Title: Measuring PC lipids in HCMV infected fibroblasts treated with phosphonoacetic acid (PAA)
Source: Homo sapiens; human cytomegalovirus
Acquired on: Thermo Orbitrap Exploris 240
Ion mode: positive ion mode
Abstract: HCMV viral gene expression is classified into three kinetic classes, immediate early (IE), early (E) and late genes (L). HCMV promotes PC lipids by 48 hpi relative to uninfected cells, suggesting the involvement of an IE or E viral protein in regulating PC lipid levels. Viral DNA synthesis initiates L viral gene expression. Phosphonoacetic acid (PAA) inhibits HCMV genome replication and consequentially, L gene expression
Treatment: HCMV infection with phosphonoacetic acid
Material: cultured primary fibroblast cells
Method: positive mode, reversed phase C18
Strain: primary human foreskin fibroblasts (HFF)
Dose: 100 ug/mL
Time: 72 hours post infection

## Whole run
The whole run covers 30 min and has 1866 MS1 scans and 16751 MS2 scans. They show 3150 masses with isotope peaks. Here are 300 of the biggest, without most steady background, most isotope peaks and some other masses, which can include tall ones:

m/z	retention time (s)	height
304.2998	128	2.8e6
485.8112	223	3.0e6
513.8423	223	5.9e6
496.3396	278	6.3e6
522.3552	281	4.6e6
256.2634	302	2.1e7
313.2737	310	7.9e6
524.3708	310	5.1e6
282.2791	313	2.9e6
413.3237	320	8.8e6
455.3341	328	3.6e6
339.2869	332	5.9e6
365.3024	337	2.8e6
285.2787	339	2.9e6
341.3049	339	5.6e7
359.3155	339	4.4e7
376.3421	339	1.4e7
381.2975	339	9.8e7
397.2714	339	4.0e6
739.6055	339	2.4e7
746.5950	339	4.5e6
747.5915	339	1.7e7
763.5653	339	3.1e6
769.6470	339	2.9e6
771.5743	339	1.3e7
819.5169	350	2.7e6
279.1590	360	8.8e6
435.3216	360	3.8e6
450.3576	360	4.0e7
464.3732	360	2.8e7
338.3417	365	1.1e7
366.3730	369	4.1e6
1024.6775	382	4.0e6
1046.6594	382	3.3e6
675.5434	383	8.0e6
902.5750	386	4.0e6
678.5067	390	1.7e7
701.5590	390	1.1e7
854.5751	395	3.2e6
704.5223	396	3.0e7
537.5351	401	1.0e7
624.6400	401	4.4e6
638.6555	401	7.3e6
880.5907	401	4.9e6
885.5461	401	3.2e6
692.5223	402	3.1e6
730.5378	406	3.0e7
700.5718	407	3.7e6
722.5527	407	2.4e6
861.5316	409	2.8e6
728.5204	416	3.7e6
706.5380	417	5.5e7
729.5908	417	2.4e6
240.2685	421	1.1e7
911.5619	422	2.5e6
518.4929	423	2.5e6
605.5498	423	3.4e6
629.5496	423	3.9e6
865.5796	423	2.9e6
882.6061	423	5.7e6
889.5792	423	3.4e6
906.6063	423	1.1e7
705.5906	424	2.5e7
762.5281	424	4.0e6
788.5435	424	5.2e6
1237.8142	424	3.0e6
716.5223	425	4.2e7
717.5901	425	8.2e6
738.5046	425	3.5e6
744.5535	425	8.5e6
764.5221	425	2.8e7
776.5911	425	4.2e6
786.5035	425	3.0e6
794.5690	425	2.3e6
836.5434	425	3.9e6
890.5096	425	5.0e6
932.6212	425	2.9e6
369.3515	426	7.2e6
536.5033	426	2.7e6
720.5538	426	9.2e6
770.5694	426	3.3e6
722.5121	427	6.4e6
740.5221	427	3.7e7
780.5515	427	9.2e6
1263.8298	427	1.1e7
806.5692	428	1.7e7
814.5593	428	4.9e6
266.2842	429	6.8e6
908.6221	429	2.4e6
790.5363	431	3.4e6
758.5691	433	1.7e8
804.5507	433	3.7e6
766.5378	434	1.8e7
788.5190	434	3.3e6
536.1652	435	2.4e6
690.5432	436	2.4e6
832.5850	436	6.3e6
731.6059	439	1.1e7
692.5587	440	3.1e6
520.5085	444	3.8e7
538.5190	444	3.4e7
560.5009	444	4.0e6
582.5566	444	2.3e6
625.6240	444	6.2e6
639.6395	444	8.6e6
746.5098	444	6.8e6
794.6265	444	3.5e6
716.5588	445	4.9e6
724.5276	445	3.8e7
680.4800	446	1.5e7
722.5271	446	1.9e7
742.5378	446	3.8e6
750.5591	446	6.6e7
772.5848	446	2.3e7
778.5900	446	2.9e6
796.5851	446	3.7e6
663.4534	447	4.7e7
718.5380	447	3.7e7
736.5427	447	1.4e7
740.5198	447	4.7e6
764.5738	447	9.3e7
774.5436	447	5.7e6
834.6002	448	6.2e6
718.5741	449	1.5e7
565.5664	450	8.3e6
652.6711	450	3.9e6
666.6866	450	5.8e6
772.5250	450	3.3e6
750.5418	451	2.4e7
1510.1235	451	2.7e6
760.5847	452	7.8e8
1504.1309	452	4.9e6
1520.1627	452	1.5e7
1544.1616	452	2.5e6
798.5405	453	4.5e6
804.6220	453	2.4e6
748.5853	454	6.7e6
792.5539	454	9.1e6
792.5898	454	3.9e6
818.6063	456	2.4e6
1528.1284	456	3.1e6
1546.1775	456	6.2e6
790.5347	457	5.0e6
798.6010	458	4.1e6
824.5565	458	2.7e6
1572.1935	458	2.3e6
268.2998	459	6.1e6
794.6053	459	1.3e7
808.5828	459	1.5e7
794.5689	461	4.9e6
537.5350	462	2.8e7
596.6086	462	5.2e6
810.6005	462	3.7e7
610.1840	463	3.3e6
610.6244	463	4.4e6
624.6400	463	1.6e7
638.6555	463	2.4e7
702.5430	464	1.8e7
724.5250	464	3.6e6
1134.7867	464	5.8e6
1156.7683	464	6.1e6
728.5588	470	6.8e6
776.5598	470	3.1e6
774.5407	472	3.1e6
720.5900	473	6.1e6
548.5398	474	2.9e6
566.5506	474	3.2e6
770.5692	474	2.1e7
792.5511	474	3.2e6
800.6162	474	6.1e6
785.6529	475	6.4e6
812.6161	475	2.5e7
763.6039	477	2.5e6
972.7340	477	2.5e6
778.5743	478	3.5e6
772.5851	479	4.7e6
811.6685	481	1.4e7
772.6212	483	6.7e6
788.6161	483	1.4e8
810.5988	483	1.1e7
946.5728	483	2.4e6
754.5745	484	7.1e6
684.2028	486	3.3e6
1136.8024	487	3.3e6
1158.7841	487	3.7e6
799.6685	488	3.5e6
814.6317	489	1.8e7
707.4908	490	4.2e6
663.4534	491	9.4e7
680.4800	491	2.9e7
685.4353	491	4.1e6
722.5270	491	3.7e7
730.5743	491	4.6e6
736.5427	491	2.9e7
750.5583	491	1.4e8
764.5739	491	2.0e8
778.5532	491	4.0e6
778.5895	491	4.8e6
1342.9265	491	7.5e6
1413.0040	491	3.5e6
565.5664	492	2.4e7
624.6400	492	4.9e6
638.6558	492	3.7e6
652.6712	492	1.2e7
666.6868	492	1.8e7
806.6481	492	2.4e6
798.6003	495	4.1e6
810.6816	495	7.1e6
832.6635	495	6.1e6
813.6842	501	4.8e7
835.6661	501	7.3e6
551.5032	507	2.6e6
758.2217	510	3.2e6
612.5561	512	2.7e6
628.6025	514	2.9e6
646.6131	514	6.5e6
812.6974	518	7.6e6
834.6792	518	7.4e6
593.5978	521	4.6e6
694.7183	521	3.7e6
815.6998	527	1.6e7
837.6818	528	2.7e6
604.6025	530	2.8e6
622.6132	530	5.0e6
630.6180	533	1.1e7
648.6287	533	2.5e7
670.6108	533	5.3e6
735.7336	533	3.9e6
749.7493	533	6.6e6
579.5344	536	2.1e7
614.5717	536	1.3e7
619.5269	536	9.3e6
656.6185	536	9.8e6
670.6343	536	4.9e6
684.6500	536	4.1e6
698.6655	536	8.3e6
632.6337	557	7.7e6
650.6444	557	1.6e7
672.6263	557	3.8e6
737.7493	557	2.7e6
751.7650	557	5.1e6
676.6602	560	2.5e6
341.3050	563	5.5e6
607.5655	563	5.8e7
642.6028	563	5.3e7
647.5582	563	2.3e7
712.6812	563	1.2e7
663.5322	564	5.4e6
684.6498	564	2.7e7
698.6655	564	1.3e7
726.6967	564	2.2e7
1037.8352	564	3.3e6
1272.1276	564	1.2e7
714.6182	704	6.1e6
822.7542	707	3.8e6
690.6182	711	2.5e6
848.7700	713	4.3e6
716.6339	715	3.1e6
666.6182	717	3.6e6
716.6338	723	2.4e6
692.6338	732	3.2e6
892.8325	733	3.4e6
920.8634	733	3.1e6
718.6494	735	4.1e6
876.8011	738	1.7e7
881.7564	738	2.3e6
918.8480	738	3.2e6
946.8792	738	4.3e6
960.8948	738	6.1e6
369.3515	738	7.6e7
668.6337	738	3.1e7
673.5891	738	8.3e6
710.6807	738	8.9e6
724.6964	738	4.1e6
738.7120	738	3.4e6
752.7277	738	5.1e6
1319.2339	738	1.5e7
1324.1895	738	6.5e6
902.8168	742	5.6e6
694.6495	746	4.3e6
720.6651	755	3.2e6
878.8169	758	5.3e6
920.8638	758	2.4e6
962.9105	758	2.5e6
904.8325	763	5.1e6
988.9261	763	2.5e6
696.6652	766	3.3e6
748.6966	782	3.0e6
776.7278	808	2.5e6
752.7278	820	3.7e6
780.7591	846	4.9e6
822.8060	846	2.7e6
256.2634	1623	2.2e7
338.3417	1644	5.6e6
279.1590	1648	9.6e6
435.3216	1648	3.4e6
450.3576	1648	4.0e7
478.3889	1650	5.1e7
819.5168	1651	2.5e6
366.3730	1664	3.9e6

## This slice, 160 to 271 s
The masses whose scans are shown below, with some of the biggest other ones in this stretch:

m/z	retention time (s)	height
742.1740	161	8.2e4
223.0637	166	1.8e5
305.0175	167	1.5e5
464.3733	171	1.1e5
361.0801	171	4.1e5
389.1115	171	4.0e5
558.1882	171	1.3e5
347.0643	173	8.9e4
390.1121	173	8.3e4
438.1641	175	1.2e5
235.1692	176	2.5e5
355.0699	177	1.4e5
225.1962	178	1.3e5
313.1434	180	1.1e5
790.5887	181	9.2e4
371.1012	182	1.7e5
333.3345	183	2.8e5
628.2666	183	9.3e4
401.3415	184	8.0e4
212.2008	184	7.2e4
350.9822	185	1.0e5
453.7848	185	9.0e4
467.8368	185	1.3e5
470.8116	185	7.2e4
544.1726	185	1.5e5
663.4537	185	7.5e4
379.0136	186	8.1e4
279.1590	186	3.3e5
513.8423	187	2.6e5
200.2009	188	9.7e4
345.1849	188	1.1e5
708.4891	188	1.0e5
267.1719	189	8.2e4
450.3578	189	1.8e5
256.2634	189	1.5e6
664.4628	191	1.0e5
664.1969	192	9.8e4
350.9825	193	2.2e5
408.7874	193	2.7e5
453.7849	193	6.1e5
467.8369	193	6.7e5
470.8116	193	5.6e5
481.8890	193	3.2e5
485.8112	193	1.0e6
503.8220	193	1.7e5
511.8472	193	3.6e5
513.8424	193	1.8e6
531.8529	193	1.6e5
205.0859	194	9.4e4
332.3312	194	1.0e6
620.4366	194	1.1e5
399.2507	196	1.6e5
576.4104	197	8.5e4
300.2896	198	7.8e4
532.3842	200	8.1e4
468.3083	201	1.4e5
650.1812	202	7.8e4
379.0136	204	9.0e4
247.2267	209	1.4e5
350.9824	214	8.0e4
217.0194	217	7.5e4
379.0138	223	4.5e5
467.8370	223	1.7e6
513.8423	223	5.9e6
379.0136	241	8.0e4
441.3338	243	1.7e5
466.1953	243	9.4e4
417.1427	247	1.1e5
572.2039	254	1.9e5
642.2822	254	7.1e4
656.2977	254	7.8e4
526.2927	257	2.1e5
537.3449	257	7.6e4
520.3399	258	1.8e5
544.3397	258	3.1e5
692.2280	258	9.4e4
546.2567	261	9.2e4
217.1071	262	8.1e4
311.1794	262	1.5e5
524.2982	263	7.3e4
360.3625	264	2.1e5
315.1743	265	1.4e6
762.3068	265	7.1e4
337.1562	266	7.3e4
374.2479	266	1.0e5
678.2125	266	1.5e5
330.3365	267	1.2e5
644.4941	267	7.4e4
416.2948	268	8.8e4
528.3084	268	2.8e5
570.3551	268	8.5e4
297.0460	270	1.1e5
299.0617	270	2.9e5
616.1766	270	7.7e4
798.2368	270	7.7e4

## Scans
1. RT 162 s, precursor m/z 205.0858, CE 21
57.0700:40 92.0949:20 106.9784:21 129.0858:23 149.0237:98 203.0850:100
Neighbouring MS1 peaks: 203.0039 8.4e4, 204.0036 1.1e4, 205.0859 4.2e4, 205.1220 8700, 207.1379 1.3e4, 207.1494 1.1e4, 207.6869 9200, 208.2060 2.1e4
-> Best ion formula, uncertain: C12H13O3+.

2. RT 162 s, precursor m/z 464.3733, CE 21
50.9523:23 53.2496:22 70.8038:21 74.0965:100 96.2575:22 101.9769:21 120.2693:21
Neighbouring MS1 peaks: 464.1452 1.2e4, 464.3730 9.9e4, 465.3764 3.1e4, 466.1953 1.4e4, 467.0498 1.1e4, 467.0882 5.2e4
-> Best ion formula, uncertain: C28H50NO4+. Some main peaks are unassigned, so the spectrum may be mixed.

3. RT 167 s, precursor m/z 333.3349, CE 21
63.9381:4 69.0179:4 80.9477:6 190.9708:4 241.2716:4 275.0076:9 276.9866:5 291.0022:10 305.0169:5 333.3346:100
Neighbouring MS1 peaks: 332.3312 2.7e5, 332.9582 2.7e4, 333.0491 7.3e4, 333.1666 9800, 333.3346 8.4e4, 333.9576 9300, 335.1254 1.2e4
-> Best ion formula, uncertain: C23H42N+. What was isolated is the M+1 isotope of that ion. The spectrum may be mixed.

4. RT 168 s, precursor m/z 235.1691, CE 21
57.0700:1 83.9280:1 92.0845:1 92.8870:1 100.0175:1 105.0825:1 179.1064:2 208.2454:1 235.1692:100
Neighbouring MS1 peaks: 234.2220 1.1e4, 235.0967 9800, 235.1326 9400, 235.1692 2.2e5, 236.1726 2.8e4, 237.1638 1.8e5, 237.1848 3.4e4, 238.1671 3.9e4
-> Likely formula C15H22O2 ([M+H]+, ion C15H23O2+).

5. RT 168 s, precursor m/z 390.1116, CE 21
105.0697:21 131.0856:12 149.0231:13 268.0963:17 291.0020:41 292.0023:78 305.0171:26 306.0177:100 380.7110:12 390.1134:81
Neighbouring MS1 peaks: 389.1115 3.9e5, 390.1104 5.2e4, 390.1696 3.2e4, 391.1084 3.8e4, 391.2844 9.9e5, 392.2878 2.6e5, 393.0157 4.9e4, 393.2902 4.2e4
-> Formula: undetermined. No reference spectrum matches.

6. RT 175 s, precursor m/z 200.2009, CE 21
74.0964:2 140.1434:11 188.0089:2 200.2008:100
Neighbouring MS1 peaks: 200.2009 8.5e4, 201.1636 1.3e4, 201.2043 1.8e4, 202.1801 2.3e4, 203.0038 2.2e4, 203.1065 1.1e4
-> Composition C12H26NO+; not identified further. Confidence 1.00.
Peaks:
- 74.0964: C4H12N+
- 140.1434: C9H18N+ (loss of C3H8O)
- 200.2008: precursor

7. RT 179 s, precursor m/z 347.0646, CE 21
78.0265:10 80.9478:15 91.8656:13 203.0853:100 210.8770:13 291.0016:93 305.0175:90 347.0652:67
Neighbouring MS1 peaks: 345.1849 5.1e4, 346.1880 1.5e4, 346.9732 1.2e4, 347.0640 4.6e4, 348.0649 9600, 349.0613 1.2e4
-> Mass differences fit C3H6 to 305.0175, C4H8 to 291.0016. Tentative formulas, best first: C18H20BrO2+, score 0.10. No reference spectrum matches.

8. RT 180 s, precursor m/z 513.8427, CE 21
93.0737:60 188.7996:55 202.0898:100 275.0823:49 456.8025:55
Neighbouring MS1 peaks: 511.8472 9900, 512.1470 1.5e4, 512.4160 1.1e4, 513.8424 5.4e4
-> Reads as inorganic or metal-containing ion. This scan alone may not settle the call. Confidence 0.78.

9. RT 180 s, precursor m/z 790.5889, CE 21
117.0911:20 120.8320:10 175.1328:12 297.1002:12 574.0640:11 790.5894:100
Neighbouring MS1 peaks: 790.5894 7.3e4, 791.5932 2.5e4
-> Composition C39H84NO14+; not identified further. This scan alone may not settle the call.

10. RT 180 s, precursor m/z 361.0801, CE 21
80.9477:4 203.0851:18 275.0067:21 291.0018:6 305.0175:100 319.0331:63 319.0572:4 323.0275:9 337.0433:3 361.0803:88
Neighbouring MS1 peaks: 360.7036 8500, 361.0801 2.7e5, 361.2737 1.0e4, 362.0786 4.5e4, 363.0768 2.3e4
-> Reads as metal adduct ion. Confidence 0.75.

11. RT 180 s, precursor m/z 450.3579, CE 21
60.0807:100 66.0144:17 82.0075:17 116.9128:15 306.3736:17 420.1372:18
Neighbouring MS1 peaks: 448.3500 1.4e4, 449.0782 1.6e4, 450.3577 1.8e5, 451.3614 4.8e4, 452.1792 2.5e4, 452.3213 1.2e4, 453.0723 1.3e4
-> Best ion formula, uncertain: C27H48NO4+. This scan alone may not settle the call. Confidence 0.80.
Peaks:
- 60.0807: C3H10N+

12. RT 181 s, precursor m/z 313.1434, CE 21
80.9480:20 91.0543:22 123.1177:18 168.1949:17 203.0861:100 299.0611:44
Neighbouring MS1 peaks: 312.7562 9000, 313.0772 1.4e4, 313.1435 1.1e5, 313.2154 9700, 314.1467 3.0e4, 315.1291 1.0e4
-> Best ion formula, uncertain: C19H21O4+. Confidence 0.77.
Peaks:
- 91.0543: C7H7+
- 123.1177: C9H15+
- 203.0861: C16H11+

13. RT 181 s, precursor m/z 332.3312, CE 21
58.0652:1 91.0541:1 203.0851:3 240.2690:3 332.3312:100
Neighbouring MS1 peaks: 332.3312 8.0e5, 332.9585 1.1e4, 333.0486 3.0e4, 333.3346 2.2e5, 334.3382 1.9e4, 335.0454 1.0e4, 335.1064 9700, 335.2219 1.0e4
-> Composition C23H42N+; not identified further. Confidence 0.98.
Peaks:
- 58.0652: C3H8N+
- 91.0541: C7H7+
- 240.2690: C16H34N+ (loss of C7H8)
- 332.3312: precursor

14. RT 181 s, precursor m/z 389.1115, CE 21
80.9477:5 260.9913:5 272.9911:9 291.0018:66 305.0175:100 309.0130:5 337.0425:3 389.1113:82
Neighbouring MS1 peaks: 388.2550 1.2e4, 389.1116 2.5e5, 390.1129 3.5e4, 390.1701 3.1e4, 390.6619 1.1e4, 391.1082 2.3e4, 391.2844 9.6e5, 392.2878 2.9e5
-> Reads as metal adduct ion. Confidence 0.75.

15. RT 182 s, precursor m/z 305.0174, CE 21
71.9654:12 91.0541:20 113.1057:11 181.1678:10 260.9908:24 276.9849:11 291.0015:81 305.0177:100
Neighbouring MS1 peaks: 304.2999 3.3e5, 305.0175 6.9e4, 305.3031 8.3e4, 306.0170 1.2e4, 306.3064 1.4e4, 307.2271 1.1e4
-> Tentative formulas, best first: C9H10N2O8P+, score 0.16; C7H13O11S+, score 0.12. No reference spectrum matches. The spectrum may be mixed.

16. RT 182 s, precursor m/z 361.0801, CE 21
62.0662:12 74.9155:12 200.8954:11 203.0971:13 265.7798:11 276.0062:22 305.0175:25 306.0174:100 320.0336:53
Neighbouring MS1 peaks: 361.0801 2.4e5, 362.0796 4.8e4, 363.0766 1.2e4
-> Reads as metal adduct ion. This scan alone may not settle the call. Confidence 0.74.

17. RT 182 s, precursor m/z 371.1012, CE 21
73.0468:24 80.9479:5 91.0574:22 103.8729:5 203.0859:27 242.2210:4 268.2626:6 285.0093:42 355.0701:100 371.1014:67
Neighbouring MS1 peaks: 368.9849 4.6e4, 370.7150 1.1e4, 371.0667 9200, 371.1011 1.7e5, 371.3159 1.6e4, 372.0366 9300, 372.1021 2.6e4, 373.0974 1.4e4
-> Reads as siloxane background ion. Confidence 0.95.

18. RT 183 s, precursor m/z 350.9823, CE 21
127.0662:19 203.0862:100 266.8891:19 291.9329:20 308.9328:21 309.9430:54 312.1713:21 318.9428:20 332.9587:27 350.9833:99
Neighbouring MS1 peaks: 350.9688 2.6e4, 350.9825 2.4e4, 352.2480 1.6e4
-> Reads as inorganic or metal-containing ion. This scan alone may not settle the call. Confidence 0.78. The spectrum may be mixed.

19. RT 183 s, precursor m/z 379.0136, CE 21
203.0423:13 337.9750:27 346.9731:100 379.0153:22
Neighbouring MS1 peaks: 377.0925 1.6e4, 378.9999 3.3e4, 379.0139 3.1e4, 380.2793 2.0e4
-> Reads as inorganic or metal-containing ion. This scan alone may not settle the call. Confidence 0.78. The spectrum may be mixed.

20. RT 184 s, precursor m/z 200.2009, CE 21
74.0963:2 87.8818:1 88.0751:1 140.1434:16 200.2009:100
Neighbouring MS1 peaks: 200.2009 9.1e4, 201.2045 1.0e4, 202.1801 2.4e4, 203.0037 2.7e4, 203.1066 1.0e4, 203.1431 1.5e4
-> Likely formula C12H25NO ([M+H]+, ion C12H26NO+). Confidence 0.81.
Peaks:
- 74.0963: C4H12N+
- 88.0751: C4H10NO+
- 140.1434: C9H18N+ (loss of C3H8O)
- 200.2009: precursor

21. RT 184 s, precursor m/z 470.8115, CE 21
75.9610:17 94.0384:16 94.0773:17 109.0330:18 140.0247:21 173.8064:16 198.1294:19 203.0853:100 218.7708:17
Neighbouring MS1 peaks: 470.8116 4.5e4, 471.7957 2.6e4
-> Reads as inorganic or metal-containing ion. This scan alone may not settle the call. Confidence 0.78.

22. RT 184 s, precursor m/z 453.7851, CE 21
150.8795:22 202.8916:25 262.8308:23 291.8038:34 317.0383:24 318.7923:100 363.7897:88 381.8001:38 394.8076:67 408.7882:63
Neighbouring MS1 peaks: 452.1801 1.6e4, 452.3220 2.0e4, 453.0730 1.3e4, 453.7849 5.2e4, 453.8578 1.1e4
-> Reads as inorganic or metal-containing ion. Confidence 0.80.

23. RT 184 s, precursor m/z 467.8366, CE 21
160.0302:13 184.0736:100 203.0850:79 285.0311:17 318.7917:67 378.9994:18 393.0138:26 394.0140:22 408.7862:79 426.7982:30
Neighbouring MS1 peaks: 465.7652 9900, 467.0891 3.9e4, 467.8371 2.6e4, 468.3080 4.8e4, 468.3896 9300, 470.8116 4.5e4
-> Reads as inorganic or metal-containing ion. Confidence 0.80. The spectrum may be mixed.

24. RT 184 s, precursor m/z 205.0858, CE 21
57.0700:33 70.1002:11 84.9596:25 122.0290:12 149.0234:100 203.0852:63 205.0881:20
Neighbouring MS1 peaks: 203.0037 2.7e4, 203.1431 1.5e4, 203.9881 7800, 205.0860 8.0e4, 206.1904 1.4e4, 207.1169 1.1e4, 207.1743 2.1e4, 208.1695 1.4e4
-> Composition C12H13O3+; not identified further. Confidence 0.97.
Peaks:
- 57.0700: C4H9+
- 149.0234: C8H5O3+ (loss of C4H8)

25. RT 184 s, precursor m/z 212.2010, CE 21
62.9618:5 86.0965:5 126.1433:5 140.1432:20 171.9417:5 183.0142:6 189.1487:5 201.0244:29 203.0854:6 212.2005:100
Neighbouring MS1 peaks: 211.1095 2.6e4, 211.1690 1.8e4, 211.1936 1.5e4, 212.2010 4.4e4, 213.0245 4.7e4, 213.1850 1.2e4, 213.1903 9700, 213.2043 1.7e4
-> Formula: undetermined. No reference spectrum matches.

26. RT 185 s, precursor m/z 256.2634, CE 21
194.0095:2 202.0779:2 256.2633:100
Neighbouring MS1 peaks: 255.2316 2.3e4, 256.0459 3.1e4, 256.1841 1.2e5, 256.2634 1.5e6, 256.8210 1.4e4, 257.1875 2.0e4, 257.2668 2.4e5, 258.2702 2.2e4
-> Composition C16H34NO+; not identified further. This scan alone may not settle the call.

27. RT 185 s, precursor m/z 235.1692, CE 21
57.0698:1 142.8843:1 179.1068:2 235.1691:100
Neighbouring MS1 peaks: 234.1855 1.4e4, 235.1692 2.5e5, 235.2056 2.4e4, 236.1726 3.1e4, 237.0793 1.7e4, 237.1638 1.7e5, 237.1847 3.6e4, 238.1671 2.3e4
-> Likely formula C15H22O2 ([M+H]+, ion C15H23O2+). Confidence 0.78.
Peaks:
- 57.0698: C4H9+
- 179.1068: C11H15O2+ (loss of C4H8)
- 235.1691: precursor
Chance of each structure for C15H22O2 [M+H]+:
- 3,5-Ditert-butyl-4-hydroxybenzaldehyde, CC(C)(C)c1cc(C=O)cc(C(C)(C)C)c1O (0.18)
- 3,5-Di-tert-butylsalicylaldehyde, CC(C)(C)c1cc(C=O)c(O)c(C(C)(C)C)c1 (0.15)
- 5-tert-butyl-2,2,7-trimethyl-3H-1-benzofuran-6-ol, Cc1c(O)c(C(C)(C)C)cc2c1OC(C)(C)C2 (0.04)
- other (0.63)

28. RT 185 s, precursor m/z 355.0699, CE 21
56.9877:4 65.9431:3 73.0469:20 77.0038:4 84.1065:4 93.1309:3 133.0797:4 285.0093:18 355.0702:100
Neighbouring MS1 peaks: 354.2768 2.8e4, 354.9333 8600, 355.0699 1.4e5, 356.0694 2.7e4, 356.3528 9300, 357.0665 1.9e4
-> Reads as siloxane background ion. This scan alone may not settle the call. Confidence 0.93.

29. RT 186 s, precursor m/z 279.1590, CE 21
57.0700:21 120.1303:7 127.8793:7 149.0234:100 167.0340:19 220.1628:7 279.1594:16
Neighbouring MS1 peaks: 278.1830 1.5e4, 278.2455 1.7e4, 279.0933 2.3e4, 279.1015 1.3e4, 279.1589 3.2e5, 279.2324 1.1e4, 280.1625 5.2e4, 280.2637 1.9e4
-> Tentatively MEHP, CCCCC(CC)COC(=O)c1ccccc1C(=O)O (C16H22O4, [M+H]+). Confidence 0.65.
Peaks:
- 57.0700: C4H9+
- 149.0234: C8H5O3+
- 167.0340: C8H7O4+
- 279.1594: precursor
Chance of each structure for C16H22O4 [M+H]+:
- MEHP, CCCCC(CC)COC(=O)c1ccccc1C(=O)O (0.65)
- Octyl hydrogen phthalate, CCCCCCCCOC(=O)c1ccccc1C(=O)O (0.04)
- other (0.31)

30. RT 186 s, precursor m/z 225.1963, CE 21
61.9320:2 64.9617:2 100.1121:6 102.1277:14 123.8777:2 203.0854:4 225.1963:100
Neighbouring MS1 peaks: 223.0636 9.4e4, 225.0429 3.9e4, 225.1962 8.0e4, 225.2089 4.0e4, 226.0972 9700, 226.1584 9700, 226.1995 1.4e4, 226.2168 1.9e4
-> Likely formula C13H24N2O ([M+H]+, ion C13H25N2O+). This scan alone may not settle the call. Confidence 0.73.
Peaks:
- 100.1121: C6H14N+
- 102.1277: C6H16N+
- 225.1963: precursor
Chance of each structure for C13H24N2O [M+H]+:
- Dicyclohexylurea, O=C(NC1CCCCC1)NC1CCCCC1 (0.34)
- other (0.66)

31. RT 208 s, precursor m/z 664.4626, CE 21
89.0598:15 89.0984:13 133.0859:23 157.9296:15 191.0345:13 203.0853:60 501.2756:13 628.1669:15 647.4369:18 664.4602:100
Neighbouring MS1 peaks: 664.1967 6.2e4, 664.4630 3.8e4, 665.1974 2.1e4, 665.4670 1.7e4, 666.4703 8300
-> Tentatively Oxtoxynol-10, CC(C)(C)CC(C)(C)c1ccc(OCCOCCOCCOCCOCCOCCOCCOCCOCCOCCO)cc1 (C34H62O11, [M+NH4]+). This scan alone may not settle the call. Confidence 0.56. The spectrum may be mixed.
Peaks:
- 89.0598: C4H9O2+
- 133.0859: C6H13O3+
- 191.0345: C10H7O4+
- 203.0853: C16H11+
- 647.4369: C34H63O11+ (loss of NH3)
- 664.4602: precursor
Chance of each structure for C34H62O11 [M+NH4]+:
- Oxtoxynol-10, CC(C)(C)CC(C)(C)c1ccc(OCCOCCOCCOCCOCCOCCOCCOCCOCCOCCO)cc1 (0.56)
- CCCCCCCCc1ccc(OCCOCCOCCOCCOCCOCCOCCOCCOCCOCCO)cc1 (0.06)
- CCCCCC(C)(C)c1ccc(OCCOCCOCCOCCOCCOCCOCCOCCOCCOCCO)cc1 (0.04)
- CC(C)(C)c1ccc(OCCOCCOCCOCCOCCOCCOCCOCCOCCOCCO)c(C(C)(C)C)c1 (0.03)
- other (0.31)

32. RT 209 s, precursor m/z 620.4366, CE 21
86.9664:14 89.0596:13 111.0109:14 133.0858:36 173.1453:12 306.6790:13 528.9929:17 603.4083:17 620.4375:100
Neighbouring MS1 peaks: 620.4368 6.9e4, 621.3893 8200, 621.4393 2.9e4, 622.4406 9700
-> Best ion formula, uncertain: C32H62NO10+.

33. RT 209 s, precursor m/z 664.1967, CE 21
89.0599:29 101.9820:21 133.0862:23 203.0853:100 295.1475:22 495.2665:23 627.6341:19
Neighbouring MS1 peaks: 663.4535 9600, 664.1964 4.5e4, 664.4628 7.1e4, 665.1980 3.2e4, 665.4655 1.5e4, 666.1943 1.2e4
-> Formula: undetermined. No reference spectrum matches. The spectrum may be mixed.

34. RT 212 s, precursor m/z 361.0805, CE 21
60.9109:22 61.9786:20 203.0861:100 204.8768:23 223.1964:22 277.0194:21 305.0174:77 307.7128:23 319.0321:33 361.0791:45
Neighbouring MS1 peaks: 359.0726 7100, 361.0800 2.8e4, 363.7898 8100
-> Reads as metal adduct ion. This scan alone may not settle the call. Confidence 0.74.

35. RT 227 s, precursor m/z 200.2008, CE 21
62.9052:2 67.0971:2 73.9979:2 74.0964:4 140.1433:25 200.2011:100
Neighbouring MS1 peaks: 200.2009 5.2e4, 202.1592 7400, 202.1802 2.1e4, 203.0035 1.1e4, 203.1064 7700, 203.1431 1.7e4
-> Likely formula C12H25NO ([M+H]+, ion C12H26NO+). Confidence 0.83.
Peaks:
- 74.0964: C4H12N+
- 140.1433: C9H18N+ (loss of C3H8O)
- 200.2011: precursor

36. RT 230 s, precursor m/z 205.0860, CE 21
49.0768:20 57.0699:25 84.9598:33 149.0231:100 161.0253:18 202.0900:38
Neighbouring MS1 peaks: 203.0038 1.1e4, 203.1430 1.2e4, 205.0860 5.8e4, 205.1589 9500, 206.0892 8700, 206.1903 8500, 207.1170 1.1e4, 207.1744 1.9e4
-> Best ion formula, uncertain: C12H13O3+. Confidence 0.86.
Peaks:
- 57.0699: C4H9+
- 149.0231: C8H5O3+ (loss of C4H8)

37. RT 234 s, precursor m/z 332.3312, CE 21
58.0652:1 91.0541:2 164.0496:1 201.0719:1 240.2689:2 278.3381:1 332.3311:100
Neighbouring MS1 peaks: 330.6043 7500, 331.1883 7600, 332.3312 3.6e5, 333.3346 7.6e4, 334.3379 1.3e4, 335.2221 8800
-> Composition C23H42N+; not identified further. Confidence 1.00. Likely class: Benzene and substituted derivatives.
Peaks:
- 58.0652: C3H8N+
- 91.0541: C7H7+
- 240.2689: C16H34N+ (loss of C7H8)
- 332.3311: precursor

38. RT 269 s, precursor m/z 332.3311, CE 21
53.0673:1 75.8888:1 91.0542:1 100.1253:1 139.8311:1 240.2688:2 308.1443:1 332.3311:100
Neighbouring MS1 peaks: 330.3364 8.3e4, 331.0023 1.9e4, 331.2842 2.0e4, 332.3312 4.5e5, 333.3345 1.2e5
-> [M]+ of C23H42N; a weak lead is Benzyl-dimethyl-tetradecylammonium, CCCCCCCCCCCCCC[N+](C)(C)Cc1ccccc1 or something close to it. Confidence 0.61.
Peaks:
- 91.0542: C7H7+
- 240.2688: C16H34N+ (loss of C7H8)
- 332.3311: precursor

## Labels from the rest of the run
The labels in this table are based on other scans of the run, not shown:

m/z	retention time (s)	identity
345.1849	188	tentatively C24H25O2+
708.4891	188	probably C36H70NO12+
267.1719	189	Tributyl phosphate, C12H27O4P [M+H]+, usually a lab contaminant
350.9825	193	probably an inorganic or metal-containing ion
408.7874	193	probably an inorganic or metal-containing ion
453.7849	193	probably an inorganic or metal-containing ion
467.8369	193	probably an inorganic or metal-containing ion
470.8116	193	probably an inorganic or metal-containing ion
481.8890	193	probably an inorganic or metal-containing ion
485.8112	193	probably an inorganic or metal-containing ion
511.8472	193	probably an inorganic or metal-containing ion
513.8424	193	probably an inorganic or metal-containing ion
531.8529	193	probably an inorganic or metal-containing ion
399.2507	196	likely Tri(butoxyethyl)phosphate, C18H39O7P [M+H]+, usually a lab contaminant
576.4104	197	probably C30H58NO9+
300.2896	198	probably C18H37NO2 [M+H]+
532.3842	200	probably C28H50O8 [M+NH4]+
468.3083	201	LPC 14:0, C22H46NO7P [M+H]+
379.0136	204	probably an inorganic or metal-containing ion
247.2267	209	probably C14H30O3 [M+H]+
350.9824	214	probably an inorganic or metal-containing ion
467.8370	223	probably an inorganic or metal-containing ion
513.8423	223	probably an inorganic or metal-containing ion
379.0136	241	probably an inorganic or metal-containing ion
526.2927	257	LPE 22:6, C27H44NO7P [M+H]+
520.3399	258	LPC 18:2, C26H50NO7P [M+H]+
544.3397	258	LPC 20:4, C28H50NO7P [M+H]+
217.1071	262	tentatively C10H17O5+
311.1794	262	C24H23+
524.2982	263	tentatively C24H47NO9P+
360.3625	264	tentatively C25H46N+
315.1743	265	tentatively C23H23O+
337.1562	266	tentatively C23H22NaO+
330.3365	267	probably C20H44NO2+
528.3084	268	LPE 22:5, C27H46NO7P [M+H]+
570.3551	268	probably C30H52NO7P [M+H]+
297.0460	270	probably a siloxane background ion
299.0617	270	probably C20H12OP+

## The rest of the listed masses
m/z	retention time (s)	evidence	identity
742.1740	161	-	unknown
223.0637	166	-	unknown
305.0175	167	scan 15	unknown
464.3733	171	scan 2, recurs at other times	tentatively C28H50NO4+ (the spectrum may be mixed) (perhaps background, or a peak's tail)
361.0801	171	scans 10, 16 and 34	probably a metal adduct ion
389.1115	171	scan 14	probably a metal adduct ion
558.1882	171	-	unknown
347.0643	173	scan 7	unknown
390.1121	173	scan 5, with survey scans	probably an isotope peak of 389.1115
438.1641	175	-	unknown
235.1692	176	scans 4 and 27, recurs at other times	probably C15H22O2 [M+H]+ (perhaps background, or a peak's tail)
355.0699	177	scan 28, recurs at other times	probably a siloxane background ion (perhaps background, or a peak's tail)
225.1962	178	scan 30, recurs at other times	probably C13H24N2O [M+H]+ (perhaps background, or a peak's tail)
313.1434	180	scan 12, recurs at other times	tentatively C19H21O4+ (perhaps background, or a peak's tail)
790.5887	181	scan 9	probably C39H84NO14+
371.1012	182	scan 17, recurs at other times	probably a siloxane background ion (perhaps background, or a peak's tail)
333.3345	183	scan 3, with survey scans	probably an isotope peak of 332.3312
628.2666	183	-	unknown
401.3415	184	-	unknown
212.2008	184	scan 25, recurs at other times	unknown (perhaps background, or a peak's tail)
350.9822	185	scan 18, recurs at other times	probably an inorganic or metal-containing ion (perhaps background, or a peak's tail)
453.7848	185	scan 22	probably an inorganic or metal-containing ion
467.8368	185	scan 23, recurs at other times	probably an inorganic or metal-containing ion (perhaps background, or a peak's tail)
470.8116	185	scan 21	probably an inorganic or metal-containing ion
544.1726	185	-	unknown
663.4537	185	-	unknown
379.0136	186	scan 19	probably an inorganic or metal-containing ion
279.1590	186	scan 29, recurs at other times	tentatively MEHP, C16H22O4 [M+H]+, usually a lab contaminant (perhaps background, or a peak's tail)
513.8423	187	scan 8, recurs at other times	probably an inorganic or metal-containing ion (perhaps background, or a peak's tail)
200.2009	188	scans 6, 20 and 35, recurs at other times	probably C12H25NO [M+H]+ (perhaps background, or a peak's tail)
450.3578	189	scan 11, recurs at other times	tentatively C27H48NO4+ (perhaps background, or a peak's tail)
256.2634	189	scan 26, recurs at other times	probably C16H34NO+ (perhaps background, or a peak's tail)
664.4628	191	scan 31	tentatively Oxtoxynol-10, C34H62O11 [M+NH4]+ (the spectrum may be mixed), usually a lab contaminant
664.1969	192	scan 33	unknown
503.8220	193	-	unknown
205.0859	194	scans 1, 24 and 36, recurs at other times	tentatively C12H13O3+ (perhaps background, or a peak's tail)
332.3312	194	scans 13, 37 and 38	tentatively Benzyl-dimethyl-tetradecylammonium or an isomer, C23H42N [M]+, usually a lab contaminant
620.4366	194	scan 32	tentatively C32H62NO10+
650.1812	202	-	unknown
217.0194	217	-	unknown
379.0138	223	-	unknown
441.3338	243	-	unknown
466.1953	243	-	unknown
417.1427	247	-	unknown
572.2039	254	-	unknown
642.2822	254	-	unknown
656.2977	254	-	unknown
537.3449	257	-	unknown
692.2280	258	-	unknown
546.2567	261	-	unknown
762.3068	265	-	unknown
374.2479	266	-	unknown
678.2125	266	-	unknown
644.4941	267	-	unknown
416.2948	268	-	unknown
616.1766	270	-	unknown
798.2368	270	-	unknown